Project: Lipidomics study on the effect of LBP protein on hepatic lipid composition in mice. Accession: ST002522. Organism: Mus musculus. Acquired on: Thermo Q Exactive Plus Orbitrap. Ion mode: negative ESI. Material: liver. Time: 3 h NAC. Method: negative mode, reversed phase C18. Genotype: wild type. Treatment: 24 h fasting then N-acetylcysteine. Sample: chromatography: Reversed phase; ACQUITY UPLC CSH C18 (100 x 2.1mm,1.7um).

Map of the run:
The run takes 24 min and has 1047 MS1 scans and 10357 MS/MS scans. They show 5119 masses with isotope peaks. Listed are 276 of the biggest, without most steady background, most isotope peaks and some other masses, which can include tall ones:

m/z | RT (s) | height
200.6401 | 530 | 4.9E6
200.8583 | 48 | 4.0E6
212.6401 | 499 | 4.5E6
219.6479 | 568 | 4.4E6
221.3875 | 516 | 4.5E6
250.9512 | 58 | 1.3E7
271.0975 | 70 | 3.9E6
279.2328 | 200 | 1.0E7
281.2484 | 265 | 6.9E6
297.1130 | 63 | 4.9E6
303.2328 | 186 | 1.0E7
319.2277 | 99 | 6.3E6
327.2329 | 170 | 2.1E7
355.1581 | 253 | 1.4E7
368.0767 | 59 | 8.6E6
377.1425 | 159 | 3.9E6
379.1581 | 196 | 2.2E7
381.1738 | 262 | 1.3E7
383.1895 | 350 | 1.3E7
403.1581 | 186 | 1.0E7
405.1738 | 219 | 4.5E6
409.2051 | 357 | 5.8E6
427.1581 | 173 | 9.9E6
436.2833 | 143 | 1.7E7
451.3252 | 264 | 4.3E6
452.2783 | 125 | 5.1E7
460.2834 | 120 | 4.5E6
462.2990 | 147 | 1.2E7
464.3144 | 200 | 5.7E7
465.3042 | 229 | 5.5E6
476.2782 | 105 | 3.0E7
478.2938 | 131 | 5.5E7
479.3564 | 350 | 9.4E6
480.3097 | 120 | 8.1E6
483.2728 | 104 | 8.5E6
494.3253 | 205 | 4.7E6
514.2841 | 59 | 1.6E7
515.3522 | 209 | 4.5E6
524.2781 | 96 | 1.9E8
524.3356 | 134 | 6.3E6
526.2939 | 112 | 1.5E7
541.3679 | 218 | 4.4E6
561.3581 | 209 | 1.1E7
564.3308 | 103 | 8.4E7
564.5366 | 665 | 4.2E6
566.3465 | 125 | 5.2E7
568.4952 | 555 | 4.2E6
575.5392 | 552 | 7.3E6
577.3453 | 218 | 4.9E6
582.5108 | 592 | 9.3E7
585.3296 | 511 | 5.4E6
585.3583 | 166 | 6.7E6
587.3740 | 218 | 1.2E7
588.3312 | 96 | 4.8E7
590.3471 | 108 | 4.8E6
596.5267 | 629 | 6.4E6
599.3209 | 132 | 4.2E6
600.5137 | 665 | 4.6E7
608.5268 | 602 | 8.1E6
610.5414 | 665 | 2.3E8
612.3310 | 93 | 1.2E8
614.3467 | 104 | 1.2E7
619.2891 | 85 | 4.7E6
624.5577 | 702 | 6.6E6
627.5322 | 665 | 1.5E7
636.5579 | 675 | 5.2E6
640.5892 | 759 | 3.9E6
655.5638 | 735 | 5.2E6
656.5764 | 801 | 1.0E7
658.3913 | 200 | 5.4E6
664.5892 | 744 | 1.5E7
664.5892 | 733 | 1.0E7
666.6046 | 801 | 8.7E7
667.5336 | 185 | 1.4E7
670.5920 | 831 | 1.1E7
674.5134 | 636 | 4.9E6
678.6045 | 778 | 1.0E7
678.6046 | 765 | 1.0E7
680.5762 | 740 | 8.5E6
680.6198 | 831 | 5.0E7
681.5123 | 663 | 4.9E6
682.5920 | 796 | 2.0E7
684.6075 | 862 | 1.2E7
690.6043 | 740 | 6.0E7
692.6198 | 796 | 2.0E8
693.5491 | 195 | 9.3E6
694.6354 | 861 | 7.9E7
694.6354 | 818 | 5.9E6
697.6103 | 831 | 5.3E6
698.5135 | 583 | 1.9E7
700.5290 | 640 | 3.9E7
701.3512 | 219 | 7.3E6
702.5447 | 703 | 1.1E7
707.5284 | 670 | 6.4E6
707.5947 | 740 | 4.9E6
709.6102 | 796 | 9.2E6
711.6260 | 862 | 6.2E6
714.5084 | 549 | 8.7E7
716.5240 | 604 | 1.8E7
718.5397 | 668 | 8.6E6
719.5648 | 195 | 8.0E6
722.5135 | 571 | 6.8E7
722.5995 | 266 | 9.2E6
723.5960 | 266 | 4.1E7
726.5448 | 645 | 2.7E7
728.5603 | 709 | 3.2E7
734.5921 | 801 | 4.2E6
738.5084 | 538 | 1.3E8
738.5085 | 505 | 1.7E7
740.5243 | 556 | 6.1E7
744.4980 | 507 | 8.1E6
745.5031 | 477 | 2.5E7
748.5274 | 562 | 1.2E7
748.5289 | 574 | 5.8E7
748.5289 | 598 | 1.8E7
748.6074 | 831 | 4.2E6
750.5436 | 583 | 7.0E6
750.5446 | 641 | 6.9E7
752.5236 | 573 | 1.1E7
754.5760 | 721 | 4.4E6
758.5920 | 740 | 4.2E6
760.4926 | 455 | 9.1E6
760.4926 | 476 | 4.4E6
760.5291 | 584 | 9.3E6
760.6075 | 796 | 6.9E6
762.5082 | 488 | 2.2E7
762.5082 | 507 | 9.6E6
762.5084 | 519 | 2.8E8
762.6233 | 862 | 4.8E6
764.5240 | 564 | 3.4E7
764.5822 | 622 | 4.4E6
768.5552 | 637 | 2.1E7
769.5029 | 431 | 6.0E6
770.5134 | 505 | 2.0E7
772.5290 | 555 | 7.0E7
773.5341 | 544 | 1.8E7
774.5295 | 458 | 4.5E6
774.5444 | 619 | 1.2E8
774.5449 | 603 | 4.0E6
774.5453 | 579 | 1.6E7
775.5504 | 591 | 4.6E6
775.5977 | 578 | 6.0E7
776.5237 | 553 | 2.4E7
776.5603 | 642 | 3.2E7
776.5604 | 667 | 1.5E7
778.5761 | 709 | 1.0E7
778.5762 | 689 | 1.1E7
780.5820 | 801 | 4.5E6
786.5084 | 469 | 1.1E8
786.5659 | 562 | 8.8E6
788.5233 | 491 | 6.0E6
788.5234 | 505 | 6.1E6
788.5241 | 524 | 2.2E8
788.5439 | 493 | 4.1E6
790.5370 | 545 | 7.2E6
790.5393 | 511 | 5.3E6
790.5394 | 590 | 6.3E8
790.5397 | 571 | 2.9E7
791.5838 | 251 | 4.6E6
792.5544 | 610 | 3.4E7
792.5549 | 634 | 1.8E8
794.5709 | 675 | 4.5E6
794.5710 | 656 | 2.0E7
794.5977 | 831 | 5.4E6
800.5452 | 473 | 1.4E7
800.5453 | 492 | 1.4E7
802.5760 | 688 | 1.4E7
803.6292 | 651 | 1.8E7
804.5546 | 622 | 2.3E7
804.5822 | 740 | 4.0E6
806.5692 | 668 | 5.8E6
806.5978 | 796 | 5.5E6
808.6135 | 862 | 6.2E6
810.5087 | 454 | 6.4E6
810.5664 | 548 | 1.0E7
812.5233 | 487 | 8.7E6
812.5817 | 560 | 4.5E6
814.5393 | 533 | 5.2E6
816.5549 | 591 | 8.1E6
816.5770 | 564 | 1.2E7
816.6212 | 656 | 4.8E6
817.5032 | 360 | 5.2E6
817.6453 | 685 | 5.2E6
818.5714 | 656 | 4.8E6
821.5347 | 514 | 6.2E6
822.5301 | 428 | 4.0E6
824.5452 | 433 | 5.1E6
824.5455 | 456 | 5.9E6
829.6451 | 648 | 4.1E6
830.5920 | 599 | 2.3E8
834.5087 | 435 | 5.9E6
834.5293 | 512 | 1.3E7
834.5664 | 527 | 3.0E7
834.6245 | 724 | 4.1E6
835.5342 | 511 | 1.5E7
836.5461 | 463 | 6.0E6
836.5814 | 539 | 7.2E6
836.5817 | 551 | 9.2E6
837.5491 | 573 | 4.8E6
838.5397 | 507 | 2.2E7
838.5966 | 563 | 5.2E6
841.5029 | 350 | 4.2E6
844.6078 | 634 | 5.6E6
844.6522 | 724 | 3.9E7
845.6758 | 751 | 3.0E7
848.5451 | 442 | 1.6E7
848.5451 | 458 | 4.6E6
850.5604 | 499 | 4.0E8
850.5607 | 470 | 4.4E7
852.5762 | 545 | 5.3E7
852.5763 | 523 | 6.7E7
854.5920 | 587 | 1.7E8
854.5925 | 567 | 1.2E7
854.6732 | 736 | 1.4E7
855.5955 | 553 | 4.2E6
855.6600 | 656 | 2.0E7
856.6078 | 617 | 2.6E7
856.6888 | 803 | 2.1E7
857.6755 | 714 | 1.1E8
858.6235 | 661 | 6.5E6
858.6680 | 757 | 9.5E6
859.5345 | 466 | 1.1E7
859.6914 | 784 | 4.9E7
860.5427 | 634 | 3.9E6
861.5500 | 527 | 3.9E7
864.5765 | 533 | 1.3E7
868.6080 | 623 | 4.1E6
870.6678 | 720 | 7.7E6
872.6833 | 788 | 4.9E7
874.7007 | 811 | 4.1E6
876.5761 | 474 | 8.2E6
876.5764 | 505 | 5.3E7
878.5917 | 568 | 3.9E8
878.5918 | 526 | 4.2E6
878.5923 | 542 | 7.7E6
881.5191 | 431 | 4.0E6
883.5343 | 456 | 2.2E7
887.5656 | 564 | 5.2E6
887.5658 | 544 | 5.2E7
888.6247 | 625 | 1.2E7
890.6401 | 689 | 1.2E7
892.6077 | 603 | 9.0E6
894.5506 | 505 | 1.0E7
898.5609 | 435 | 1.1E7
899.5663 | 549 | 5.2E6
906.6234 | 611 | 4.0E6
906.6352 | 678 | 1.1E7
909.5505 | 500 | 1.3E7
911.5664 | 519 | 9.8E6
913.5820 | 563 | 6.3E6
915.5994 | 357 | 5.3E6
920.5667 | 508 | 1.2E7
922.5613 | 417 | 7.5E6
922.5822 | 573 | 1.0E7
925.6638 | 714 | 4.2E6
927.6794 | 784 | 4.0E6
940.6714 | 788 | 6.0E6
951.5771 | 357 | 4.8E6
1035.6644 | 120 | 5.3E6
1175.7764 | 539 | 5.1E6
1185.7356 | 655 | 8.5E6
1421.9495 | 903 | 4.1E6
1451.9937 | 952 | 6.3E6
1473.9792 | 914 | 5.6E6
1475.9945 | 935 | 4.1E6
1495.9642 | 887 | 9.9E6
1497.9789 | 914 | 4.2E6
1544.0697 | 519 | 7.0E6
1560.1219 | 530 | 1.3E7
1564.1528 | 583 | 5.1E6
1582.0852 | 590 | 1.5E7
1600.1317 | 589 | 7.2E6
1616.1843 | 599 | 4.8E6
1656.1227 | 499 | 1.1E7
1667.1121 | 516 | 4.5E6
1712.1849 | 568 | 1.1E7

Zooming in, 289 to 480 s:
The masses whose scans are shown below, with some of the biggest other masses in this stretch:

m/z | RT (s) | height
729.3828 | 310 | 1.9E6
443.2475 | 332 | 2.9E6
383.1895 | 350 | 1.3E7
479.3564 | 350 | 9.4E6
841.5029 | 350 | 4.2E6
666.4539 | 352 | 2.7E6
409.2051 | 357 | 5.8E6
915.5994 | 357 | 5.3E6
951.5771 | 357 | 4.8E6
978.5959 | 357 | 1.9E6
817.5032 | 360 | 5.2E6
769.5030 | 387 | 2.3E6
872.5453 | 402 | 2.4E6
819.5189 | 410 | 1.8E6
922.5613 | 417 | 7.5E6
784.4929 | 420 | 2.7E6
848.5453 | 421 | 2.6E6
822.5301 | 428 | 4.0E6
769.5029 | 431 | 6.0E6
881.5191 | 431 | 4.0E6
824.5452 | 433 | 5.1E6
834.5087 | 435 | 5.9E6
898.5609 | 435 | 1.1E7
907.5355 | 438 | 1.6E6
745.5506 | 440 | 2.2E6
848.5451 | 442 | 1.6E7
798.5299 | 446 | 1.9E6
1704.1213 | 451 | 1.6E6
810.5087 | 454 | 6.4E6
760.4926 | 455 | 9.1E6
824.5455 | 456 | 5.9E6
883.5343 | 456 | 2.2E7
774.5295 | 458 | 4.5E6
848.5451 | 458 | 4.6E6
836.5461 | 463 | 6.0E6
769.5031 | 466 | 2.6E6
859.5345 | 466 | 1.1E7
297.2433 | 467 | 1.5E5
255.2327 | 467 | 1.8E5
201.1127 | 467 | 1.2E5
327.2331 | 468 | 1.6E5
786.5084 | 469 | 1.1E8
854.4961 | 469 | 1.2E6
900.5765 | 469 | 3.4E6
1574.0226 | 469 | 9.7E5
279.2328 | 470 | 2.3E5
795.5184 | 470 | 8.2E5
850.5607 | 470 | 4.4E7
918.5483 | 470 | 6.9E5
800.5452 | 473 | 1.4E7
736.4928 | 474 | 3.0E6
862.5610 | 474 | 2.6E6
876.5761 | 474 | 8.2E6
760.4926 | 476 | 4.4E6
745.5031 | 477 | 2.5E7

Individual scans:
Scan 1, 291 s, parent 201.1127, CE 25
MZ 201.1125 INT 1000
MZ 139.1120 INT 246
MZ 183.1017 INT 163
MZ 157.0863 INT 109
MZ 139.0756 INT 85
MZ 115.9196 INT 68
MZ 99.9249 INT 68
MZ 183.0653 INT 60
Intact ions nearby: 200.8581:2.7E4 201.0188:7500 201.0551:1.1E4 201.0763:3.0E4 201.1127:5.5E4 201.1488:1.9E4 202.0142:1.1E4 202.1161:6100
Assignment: [M-H]- of C10H18O4; a weak lead is Sebacic acid, O=C(O)CCCCCCCCC(=O)O or something close to it. Estimated probability 0.64. The spectrum may be mixed.
Candidates for C10H18O4 [M-H]-, with the chance of each: Sebacic acid, O=C(O)CCCCCCCCC(=O)O 25%; not listed 75%

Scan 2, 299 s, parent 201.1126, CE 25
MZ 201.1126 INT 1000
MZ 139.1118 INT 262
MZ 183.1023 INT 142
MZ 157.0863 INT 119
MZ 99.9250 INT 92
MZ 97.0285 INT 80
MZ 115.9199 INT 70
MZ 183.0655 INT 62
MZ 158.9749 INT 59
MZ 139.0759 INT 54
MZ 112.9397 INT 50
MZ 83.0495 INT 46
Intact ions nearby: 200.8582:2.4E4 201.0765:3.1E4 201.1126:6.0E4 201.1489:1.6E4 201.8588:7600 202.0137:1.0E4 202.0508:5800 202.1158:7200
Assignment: [M-H]- of C10H18O4; a weak lead is Sebacic acid, O=C(O)CCCCCCCCC(=O)O or something close to it. This scan alone may not settle the call. Estimated probability 0.53. The spectrum may be mixed.
Candidates for C10H18O4 [M-H]-, with the chance of each: Sebacic acid, O=C(O)CCCCCCCCC(=O)O 39%; not listed 61%

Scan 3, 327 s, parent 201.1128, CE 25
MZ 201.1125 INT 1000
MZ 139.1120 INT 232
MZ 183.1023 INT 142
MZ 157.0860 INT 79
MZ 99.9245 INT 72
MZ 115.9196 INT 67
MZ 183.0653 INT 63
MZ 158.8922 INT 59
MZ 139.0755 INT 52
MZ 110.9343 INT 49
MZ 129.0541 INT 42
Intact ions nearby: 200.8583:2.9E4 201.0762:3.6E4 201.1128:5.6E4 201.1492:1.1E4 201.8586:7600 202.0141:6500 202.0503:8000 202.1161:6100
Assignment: Ion C10H17O4-, likely [M-H]- of C10H18O4; structure open. This scan alone may not settle the call. Estimated probability 0.84. The spectrum may be mixed.
Candidates for C10H18O4 [M-H]-, with the chance of each: Sebacic acid, O=C(O)CCCCCCCCC(=O)O 13%; not listed 87%

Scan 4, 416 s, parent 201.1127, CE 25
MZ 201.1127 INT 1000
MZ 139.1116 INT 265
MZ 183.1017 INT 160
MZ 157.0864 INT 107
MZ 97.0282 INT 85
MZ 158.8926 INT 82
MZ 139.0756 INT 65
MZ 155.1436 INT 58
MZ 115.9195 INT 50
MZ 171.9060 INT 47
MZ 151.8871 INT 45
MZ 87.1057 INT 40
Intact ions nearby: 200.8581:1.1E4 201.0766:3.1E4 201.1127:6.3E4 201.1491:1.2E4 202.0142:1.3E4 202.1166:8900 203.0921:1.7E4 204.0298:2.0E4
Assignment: Losses from the precursor: H2O to 183.1017.

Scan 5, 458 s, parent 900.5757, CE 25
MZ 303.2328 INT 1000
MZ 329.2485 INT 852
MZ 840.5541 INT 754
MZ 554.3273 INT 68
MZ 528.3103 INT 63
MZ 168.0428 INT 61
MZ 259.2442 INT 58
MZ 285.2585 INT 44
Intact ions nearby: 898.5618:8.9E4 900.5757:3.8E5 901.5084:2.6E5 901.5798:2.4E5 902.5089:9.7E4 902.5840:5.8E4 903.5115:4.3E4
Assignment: The fragments point to phosphatidylcholine: PC 20:4_22:5, C50H82NO8P, [M+HCOO]-.

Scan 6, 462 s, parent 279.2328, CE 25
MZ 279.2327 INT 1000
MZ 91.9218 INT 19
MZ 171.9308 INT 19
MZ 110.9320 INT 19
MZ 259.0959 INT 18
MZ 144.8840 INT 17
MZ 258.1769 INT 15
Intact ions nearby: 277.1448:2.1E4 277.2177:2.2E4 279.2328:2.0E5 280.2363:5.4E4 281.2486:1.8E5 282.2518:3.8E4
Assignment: Composition C18H31O2-; not identified further. Possibly formed in the source.

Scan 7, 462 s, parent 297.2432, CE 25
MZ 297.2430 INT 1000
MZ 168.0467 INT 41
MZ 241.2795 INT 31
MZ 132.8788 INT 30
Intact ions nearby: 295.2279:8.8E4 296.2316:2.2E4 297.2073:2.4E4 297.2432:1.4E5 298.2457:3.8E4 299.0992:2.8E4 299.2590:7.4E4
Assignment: Ion formula probably C18H33O3-. This scan alone may not settle the call.

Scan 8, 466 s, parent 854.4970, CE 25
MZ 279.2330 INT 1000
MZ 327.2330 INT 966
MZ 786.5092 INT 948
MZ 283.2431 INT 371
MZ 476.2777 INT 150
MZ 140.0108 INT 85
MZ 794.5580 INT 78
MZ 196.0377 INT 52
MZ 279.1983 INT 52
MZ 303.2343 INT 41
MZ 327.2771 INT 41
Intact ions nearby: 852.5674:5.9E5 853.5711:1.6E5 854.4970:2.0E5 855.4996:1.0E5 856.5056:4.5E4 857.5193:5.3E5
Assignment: Likely the lipid PE 40:8 (C45H74NO8P, [M-H+HCOONa]-). This ion alone may not settle the call. Estimated probability 0.88.

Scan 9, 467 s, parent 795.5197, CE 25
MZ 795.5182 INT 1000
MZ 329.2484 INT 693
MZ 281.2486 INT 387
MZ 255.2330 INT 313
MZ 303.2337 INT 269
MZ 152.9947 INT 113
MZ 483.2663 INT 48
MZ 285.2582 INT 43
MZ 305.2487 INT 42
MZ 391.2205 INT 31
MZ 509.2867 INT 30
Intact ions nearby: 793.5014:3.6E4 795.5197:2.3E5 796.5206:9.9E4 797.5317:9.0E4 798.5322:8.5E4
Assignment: Fragments are those of a phosphatidylglycerol (or its isomer BMP). Mass fits PG 38:5, C44H77O10P, as [M-H]-. Sum composition; the individual chains are not resolved.

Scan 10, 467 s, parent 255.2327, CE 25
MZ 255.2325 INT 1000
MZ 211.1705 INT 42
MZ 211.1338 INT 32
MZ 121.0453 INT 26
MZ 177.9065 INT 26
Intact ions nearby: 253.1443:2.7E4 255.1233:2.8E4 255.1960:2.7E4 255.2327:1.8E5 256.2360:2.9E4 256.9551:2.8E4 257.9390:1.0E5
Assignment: Ion formula probably C16H31O2-. Possibly formed in the source.

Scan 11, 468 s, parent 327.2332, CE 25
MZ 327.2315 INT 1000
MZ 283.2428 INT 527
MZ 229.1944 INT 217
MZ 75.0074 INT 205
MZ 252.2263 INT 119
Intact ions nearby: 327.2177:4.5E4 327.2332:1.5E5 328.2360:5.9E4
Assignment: Ion formula probably C22H31O2-. Possibly formed in the source.

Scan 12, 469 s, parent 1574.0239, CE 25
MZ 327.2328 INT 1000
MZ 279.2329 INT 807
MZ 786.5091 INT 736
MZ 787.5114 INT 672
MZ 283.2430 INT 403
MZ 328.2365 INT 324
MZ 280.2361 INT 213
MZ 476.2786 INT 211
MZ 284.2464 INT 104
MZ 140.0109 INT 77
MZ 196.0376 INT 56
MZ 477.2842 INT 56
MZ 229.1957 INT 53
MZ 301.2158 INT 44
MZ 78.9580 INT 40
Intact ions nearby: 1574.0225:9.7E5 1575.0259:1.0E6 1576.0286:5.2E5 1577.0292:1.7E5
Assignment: Comes out with scan 8, and the two masses fit one molecule, C45H74NO8P, as [M-H+HCOONa]- there and [2M-H]- here. That would make the ion C90H147N2O16P2-.

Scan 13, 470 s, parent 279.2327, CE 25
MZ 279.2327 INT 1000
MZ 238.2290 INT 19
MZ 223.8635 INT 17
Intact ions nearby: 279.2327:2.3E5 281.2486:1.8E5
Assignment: Composition C18H31O2-; not identified further. Possibly formed in the source. Estimated probability 0.96.

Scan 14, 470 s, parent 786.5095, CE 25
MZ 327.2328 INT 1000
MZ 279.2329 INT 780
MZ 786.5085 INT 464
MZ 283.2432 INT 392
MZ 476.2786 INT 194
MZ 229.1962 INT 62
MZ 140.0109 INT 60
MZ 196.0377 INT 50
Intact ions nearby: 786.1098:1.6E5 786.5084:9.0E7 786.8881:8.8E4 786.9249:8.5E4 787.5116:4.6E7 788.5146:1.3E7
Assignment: Elutes with scan 8, and the two masses fit one molecule, C45H74NO8P, as [M-H+HCOONa]- there and [M-H]- here. The fragments point to phosphatidylethanolamine: PE 18:2_22:6, C45H74NO8P, [M-H]-.

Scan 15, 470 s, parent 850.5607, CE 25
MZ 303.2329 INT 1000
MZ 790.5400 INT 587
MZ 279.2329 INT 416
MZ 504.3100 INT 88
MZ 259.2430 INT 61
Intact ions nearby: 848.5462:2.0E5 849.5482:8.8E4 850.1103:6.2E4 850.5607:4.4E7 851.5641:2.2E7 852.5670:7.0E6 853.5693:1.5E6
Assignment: Level 3: PC 18:2_20:4 | C46H80NO8P | [M+HCOO]-. Chain lengths come from the fragments; sn-positions and double-bond positions are open.

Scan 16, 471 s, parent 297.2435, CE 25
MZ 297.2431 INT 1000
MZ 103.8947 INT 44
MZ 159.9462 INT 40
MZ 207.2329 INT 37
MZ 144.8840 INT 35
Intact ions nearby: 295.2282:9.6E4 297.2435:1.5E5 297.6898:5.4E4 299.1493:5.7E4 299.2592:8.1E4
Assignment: Ion formula probably C18H33O3-.

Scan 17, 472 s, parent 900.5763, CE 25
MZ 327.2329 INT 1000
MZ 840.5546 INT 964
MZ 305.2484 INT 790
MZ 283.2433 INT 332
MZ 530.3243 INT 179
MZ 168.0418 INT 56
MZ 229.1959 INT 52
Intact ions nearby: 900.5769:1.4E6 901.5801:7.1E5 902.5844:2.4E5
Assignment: Level 3: PC 20:3_22:6 | C50H82NO8P | [M+HCOO]-.

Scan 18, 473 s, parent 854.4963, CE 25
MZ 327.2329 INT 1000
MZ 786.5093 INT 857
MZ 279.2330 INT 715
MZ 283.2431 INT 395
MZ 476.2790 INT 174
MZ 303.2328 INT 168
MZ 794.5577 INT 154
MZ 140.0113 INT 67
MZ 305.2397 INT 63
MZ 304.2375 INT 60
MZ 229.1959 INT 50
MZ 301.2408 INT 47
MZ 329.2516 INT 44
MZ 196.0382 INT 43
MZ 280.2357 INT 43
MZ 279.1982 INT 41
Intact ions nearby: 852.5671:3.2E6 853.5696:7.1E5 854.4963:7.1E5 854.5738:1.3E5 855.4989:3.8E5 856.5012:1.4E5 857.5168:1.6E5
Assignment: [M-H+HCOONa]- of PE 40:8, C45H74NO8P. This ion alone may not settle the call. Estimated probability 0.93.

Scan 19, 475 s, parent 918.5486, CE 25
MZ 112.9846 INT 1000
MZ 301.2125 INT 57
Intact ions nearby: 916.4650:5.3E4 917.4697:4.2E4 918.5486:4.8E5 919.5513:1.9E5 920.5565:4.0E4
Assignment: Elutes with scan 15, and the two masses fit one molecule, C46H80NO8P, as [M+HCOO]- there and [M+HCOO+HCOONa]- here. That would make the ion C48H82NNaO12P-.

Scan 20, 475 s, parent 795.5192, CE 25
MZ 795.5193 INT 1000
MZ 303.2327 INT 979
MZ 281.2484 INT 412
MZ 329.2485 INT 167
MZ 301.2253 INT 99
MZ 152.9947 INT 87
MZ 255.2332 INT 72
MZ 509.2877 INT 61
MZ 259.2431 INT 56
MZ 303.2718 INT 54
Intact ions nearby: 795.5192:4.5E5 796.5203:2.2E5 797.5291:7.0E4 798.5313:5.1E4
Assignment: The fragments point to phosphatidylglycerol (or its isomer BMP): PG 18:1_20:4, C44H77O10P, [M-H]-.

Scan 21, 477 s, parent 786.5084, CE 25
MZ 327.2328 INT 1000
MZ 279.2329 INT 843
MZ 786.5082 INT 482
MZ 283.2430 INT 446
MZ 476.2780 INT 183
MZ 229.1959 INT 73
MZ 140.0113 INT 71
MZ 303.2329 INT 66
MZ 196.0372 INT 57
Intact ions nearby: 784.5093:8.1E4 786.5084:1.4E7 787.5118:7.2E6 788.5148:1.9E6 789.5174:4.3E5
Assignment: Elutes with scan 8, and the two masses fit one molecule, C45H74NO8P, as [M-H+HCOONa]- there and [M-H]- here. Fragments are those of a phosphatidylethanolamine. Mass fits PE 18:2_22:6, C45H74NO8P, as [M-H]-.

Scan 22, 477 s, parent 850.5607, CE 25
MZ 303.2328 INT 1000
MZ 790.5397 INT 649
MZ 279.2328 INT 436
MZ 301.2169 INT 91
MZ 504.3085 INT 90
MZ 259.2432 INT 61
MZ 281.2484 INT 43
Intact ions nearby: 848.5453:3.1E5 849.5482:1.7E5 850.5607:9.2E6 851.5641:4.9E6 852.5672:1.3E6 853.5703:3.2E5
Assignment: Level 3: PC 18:2_20:4 | C46H80NO8P | [M+HCOO]-.

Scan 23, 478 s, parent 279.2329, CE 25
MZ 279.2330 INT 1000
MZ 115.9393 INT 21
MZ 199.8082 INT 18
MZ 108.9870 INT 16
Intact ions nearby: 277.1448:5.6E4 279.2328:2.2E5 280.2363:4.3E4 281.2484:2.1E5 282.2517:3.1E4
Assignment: Ion formula probably C18H31O2-. Possibly formed in the source.

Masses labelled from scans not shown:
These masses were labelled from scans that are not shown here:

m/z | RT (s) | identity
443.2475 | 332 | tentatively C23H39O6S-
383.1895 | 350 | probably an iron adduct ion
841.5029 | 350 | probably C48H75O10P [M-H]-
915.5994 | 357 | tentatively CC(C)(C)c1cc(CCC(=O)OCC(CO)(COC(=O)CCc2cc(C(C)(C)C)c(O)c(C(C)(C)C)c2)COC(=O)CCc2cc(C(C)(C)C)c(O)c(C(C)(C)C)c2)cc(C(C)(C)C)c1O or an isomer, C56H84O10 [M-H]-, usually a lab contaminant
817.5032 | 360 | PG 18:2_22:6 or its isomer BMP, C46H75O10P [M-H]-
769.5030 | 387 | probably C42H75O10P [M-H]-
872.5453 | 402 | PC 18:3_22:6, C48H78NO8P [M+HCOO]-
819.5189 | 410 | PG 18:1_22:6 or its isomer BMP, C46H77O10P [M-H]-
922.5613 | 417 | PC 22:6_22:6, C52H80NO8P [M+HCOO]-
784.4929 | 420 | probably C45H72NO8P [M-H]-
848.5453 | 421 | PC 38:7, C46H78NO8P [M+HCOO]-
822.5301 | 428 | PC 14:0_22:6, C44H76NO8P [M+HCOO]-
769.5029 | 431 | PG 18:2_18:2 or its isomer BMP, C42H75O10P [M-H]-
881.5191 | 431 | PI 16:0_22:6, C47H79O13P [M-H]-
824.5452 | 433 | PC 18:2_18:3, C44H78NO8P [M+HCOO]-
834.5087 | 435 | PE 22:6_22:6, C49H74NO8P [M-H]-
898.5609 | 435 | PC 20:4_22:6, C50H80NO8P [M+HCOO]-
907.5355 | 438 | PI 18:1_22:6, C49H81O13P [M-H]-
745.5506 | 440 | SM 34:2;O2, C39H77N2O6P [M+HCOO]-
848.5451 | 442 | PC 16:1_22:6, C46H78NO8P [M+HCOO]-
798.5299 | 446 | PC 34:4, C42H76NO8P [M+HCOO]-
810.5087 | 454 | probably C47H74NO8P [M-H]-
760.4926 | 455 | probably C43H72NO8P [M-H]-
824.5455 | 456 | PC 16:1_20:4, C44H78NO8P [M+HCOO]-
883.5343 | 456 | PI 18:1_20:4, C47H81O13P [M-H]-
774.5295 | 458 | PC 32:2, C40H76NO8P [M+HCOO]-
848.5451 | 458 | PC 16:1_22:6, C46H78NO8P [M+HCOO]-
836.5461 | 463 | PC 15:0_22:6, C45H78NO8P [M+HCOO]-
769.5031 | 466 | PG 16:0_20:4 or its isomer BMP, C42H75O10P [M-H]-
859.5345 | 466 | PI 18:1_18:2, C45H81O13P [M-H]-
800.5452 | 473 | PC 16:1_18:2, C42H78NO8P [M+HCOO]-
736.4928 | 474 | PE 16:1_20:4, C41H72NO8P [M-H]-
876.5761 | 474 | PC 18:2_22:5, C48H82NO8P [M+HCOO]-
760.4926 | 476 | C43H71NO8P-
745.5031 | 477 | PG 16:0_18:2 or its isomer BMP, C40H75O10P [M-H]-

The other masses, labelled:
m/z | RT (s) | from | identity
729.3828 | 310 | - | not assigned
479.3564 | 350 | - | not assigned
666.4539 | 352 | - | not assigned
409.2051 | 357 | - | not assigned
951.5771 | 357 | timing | probably [M+Cl]- of the molecule that gives 915.5994 (C56H84O10), usually a lab contaminant
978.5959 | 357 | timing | probably [M+NO3]- of the molecule that gives 915.5994 (C56H84O10), usually a lab contaminant
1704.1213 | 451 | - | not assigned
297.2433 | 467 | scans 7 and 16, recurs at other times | tentatively C18H33O3- (perhaps background, or a peak's tail)
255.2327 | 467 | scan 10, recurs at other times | tentatively C16H31O2- (perhaps background, or a peak's tail)
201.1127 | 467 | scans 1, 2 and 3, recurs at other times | tentatively Sebacic acid or an isomer, C10H18O4 [M-H]- (the spectrum may be mixed) (perhaps background, or a peak's tail)
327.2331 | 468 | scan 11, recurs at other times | tentatively C22H31O2- (perhaps background, or a peak's tail)
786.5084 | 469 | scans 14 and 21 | PE 18:2_22:6, C45H74NO8P [M-H]-
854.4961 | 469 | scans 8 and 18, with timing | probably [M-H+HCOONa]- of the molecule that gives 786.5084 (PE 18:2_22:6)
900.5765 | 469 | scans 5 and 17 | PC 20:4_22:5, C50H82NO8P [M+HCOO]-
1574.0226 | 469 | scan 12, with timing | probably [2M-H]- of the molecule that gives 786.5084 (PE 18:2_22:6)
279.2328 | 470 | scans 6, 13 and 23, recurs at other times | probably C18H31O2- (perhaps background, or a peak's tail)
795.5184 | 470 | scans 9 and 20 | PG 38:5 or its isomer BMP, C44H77O10P [M-H]-
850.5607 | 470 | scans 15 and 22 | PC 18:2_20:4, C46H80NO8P [M+HCOO]-
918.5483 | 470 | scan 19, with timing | probably [M+HCOO+HCOONa]- of the molecule that gives 850.5607 (PC 18:2_20:4)
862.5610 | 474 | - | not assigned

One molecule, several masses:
- At 357 s, 3 masses probably come from one molecule, tentatively CC(C)(C)c1cc(CCC(=O)OCC(CO)(COC(=O)CCc2cc(C(C)(C)C)c(O)c(C(C)(C)C)c2)COC(=O)CCc2cc(C(C)(C)C)c(O)c(C(C)(C)C)c2)cc(C(C)(C)C)c1O or an isomer (C56H84O10), usually a lab contaminant: 915.5994 [M-H]-, 951.5771 [M+Cl]- and 978.5959 [M+NO3]-.
- At 469 s, 3 masses probably come from one molecule, PE 18:2_22:6 (C45H74NO8P): 786.5084 [M-H]-, 854.4961 [M-H+HCOONa]- and 1574.0226 [2M-H]-.
- At 470 s, 2 masses probably come from one molecule, PC 18:2_20:4 (C46H80NO8P): 850.5607 [M+HCOO]- and 918.5483 [M+HCOO+HCOONa]-.